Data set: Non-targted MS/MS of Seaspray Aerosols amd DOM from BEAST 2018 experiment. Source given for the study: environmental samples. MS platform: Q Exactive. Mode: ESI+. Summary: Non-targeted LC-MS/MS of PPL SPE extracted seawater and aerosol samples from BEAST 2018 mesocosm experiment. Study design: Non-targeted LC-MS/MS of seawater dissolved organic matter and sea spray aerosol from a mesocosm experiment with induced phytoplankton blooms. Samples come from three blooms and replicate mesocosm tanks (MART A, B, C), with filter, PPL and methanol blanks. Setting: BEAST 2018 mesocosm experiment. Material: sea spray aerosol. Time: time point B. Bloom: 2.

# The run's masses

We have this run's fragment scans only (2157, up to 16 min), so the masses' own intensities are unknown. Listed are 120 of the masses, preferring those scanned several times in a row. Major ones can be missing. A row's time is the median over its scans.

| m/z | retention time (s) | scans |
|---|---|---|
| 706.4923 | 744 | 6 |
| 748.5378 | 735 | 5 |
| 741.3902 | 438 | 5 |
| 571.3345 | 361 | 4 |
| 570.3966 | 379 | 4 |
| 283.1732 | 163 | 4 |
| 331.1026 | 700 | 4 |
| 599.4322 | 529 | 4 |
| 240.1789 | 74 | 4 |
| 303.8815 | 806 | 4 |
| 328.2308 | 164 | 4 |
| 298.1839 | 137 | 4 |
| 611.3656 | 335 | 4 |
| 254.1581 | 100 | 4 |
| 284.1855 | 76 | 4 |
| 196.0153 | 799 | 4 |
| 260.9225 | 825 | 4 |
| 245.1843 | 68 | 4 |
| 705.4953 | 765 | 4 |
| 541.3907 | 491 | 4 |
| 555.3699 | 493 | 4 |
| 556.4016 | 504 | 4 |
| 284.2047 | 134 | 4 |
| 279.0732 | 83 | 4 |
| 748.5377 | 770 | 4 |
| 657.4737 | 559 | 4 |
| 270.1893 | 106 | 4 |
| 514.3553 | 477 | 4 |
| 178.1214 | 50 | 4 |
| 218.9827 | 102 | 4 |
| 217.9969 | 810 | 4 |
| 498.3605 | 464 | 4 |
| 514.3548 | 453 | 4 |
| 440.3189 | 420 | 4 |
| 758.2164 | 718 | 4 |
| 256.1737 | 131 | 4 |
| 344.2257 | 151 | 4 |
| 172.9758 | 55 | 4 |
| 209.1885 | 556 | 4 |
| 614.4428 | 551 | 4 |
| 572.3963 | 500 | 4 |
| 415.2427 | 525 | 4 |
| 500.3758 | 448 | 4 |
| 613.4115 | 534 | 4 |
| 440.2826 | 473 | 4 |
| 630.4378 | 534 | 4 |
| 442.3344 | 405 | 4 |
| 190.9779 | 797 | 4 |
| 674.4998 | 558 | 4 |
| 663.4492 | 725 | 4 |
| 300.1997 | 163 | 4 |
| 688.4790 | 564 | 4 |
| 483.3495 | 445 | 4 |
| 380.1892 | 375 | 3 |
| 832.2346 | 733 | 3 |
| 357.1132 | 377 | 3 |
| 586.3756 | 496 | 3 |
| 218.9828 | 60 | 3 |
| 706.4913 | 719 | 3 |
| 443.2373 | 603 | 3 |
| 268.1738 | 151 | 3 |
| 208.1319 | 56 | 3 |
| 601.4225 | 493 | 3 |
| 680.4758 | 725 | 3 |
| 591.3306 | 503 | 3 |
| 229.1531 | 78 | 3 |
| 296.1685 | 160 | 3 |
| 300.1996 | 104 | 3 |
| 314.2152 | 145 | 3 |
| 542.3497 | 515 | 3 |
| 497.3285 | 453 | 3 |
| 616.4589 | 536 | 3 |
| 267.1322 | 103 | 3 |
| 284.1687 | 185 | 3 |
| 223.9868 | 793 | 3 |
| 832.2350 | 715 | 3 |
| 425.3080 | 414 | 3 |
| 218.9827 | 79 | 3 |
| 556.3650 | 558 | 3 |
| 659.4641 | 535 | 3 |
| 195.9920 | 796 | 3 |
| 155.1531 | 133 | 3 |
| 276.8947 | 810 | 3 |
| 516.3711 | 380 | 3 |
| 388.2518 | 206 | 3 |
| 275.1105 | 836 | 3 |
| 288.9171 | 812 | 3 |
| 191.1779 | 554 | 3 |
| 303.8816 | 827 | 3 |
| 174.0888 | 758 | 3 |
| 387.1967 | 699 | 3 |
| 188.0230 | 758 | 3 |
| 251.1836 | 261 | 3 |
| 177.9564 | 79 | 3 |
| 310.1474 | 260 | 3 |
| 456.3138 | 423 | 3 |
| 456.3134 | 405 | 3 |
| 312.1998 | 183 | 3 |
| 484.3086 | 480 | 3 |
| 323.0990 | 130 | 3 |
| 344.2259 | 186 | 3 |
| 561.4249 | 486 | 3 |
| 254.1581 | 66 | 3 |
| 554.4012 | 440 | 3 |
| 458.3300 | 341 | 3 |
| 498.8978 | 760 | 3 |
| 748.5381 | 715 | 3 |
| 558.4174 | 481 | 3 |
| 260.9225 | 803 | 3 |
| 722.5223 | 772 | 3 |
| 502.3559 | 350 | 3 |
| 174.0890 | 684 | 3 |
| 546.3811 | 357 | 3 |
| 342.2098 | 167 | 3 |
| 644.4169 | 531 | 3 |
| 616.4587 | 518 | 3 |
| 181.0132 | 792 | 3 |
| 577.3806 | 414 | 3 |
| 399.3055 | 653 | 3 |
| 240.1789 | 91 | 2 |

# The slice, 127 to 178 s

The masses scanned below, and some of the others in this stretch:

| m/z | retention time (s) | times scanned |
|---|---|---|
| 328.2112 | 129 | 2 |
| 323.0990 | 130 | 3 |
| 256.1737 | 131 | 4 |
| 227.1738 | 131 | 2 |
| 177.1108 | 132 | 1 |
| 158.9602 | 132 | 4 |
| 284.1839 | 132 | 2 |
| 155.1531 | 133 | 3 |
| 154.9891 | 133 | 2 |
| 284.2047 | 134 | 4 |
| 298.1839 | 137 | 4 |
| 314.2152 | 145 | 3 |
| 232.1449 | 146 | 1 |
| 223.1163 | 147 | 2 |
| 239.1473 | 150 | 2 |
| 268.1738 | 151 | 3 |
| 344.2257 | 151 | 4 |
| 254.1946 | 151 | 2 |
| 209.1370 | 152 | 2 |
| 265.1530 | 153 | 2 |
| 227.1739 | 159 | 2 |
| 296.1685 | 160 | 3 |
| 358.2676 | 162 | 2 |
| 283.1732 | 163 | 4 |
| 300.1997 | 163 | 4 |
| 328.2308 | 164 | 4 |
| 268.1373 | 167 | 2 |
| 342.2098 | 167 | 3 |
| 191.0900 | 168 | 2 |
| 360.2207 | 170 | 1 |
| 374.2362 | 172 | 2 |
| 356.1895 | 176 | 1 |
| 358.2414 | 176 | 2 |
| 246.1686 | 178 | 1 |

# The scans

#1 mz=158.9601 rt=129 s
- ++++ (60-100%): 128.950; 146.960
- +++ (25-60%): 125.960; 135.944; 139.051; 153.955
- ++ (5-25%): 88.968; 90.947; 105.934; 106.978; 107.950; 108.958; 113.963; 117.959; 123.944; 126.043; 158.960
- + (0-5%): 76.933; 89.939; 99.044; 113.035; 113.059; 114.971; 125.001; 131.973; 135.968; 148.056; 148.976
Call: Likely inorganic or metal-containing ion. (p = 0.80)

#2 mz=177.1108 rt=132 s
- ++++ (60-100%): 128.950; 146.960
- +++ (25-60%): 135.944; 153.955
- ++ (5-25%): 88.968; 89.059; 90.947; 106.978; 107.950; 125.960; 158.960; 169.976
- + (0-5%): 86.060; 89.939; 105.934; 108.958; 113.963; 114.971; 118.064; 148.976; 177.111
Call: Likely inorganic or metal-containing ion. (p = 0.80)

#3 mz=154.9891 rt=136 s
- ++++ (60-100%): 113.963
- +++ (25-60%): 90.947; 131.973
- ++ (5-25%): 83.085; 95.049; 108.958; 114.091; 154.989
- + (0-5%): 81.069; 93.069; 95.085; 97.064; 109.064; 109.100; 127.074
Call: Probably not a sample metabolite as such: iron adduct ion, FeC4H7N2O+. (p = 0.92)

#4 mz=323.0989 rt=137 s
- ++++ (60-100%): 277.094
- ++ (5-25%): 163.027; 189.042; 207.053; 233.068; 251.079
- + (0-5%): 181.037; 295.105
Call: Likely metal adduct ion. (p = 0.51)

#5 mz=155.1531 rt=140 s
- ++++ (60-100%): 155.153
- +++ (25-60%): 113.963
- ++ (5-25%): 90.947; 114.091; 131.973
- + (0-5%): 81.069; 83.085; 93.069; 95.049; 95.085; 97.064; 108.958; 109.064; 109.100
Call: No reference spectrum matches. No formula scored well. Low-mass fragments fit 83.085 C6H11+.

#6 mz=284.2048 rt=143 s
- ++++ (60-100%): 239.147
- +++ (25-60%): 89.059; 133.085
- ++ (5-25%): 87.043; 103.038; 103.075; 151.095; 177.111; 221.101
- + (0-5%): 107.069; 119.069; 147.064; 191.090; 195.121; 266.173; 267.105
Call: Fragments: 239.147 C10H23O6+, 133.085 C6H13O3+, 89.059 C4H9O2+. Ion C12H30NO6+, likely [M+NH4]+ of C12H26O6; structure open. (p = 0.89)

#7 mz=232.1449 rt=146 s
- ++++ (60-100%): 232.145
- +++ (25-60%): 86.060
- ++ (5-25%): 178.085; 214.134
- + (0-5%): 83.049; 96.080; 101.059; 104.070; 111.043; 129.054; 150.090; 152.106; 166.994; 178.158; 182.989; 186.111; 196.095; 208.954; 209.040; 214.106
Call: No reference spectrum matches. No formula scored well. Precursor loses H2O to 214.134. Low-mass fragments fit 150.090 C9H12NO+, 86.060 C4H8NO+.

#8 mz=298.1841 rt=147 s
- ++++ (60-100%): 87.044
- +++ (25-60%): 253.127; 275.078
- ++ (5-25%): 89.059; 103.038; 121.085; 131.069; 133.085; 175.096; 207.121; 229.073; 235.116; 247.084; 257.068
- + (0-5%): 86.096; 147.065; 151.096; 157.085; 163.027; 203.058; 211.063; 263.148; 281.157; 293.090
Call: Assigned product ions: 253.127 C10H21O7+, 207.121 C9H19O5+, 133.085 C6H13O3+, 103.038 C4H7O3+, 89.059 C4H9O2+, 87.044 C4H7O2+. Ion C12H28NO7+, likely [M+NH4]+ of C12H24O7; structure open. (p = 0.88).
Possible structures for C12H24O7 [M+NH4]+ (probability): CCOC(=O)COCCOCCOCCOCCO (48%); something else (52%)

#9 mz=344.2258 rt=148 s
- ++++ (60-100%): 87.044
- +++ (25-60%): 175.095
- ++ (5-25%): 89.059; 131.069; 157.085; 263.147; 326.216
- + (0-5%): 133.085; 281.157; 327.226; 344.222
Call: [M+NH4]+ of C14H30O8, probably heptaethylene glycol, OCCOCCOCCOCCOCCOCCOCCO. (p = 0.71). Class: Organooxygen compounds. This scan alone may not settle the call.
Possible structures for C14H30O8 [M+NH4]+ (probability): heptaethylene glycol, OCCOCCOCCOCCOCCOCCOCCO (71%); something else (29%)

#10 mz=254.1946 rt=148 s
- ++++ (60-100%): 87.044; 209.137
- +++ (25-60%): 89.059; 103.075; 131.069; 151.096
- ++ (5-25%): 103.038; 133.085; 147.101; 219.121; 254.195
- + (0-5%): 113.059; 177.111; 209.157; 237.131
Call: Fragments: 209.137 C9H21O5+, 151.096 C6H15O4+, 131.069 C6H11O3+, 103.075 C5H11O2+, 89.059 C4H9O2+, 87.044 C4H7O2+. Ion formula probably C11H28NO5+. (p = 0.69)

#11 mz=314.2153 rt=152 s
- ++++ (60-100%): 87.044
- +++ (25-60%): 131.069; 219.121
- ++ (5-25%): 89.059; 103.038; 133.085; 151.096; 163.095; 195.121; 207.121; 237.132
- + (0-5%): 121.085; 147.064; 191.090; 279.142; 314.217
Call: Ion formula probably C13H32NO7+. The call may need more than this one scan. (p = 0.68).
Possible structures for C13H28O7 [M+NH4]+ (probability): hexaethylene glycol monomethyl ether, COCCOCCOCCOCCOCCOCCO (21%); OCCCOCCOCCOCCOCCOCCO (4%); something else (75%)

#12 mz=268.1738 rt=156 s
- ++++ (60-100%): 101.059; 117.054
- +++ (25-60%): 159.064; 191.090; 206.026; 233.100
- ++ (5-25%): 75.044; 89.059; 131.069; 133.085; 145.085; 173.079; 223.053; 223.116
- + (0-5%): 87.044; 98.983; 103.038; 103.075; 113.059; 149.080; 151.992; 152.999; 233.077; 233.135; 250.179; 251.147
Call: Assigned ions: 117.054 C5H9O3+, 101.059 C5H9O2+. Ion C11H26NO6+, likely [M+NH4]+ of C11H22O6; structure open. (p = 0.78)

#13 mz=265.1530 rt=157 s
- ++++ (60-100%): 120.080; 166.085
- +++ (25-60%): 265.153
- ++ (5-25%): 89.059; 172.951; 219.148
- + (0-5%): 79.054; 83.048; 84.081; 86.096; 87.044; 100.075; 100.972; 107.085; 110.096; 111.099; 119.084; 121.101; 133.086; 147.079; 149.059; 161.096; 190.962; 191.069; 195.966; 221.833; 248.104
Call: Assigned product ions: 166.085 C9H12NO2+, 120.080 C8H10N+. Tentatively 2-(5-aminopentanoylamino)-3-phenylpropanoic acid, NCCCCC(=O)NC(Cc1ccccc1)C(=O)O or a related isomer (C14H20N2O3, [M+H]+). (p = 0.51). Class: Carboxylic acids and derivatives.
Possible structures for C14H20N2O3 [M+H]+ (probability): 2-(5-aminopentanoylamino)-3-phenylpropanoic acid, NCCCCC(=O)NC(Cc1ccccc1)C(=O)O (23%); 2-(4-aminopentanoylamino)-3-phenylpropanoic acid, CC(N)CCC(=O)NC(Cc1ccccc1)C(=O)O (11%); 2-[(4-amino-2-methylbutanoyl)amino]-3-phenylpropanoic acid, CC(CCN)C(=O)NC(Cc1ccccc1)C(=O)O (4%); something else (62%)

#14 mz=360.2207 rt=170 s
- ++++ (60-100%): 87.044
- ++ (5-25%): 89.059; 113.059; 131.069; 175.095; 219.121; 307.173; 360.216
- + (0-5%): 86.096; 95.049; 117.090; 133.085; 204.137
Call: Ion formula probably C14H34NO9+. This ion alone may not settle the call. (p = 0.68)

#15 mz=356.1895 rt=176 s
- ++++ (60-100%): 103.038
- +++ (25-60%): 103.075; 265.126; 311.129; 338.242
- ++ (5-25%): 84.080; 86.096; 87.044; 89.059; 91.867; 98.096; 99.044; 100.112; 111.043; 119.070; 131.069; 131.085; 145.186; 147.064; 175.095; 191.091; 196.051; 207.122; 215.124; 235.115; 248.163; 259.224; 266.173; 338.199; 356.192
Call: Fragments: 265.126 C11H21O7+, 103.038 C4H7O3+. [M+NH4]+ of C14H26O9; best candidate, uncertain: CCOC(=O)COCCOCCOCCOCCOCC(=O)O. (p = 0.65).
Possible structures for C14H26O9 [M+NH4]+ (probability): CCOC(=O)COCCOCCOCCOCCOCC(=O)O (65%); something else (35%)

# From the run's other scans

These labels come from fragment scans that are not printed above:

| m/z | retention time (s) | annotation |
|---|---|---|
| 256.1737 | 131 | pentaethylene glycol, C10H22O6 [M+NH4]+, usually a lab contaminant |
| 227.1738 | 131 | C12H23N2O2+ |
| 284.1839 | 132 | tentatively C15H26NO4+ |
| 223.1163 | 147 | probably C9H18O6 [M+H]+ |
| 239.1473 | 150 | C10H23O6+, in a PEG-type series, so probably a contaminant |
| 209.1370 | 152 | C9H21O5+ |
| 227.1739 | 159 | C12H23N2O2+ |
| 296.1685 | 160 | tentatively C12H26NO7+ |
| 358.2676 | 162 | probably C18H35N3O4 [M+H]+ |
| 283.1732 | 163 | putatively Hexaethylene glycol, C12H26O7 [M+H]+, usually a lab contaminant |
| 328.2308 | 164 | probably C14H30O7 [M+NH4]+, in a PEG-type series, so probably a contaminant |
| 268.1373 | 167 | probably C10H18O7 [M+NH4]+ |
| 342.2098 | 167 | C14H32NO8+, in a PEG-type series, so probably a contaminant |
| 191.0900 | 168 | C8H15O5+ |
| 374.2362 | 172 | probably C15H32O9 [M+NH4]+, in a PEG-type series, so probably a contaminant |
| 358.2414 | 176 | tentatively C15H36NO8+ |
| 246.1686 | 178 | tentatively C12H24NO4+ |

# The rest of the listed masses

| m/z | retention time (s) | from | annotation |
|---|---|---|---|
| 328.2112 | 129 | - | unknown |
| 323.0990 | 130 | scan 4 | probably a metal adduct ion |
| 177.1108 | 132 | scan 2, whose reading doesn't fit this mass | unknown |
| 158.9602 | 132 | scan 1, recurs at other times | probably an inorganic or metal-containing ion (perhaps background, or a peak's tail) |
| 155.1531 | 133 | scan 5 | unknown |
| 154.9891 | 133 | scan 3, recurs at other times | probably an iron adduct ion (perhaps background, or a peak's tail) |
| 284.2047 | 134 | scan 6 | probably C12H26O6 [M+NH4]+, in a PEG-type series, so probably a contaminant |
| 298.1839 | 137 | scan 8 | probably C12H24O7 [M+NH4]+, in a PEG-type series, so probably a contaminant |
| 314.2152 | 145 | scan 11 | tentatively C13H32NO7+ |
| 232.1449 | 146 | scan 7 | unknown |
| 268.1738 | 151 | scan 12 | probably C11H22O6 [M+NH4]+ |
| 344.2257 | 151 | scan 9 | likely heptaethylene glycol, C14H30O8 [M+NH4]+, usually a lab contaminant |
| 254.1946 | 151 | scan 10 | tentatively C11H28NO5+ |
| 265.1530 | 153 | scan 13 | tentatively 2-(5-aminopentanoylamino)-3-phenylpropanoic acid or an isomer, C14H20N2O3 [M+H]+ |
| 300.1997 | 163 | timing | probably [M+NH4]+ of the molecule that gives 283.1732 (putatively Hexaethylene glycol), usually a lab contaminant |
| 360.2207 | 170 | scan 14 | tentatively C14H34NO9+ |
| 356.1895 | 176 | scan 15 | tentatively CCOC(=O)COCCOCCOCCOCCOCC(=O)O, C14H26O9 [M+NH4]+, usually a lab contaminant |

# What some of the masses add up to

- At 163 s, 2 masses probably come from one molecule, putatively Hexaethylene glycol (C12H26O7), usually a lab contaminant: 283.1732 [M+H]+ and 300.1997 [M+NH4]+.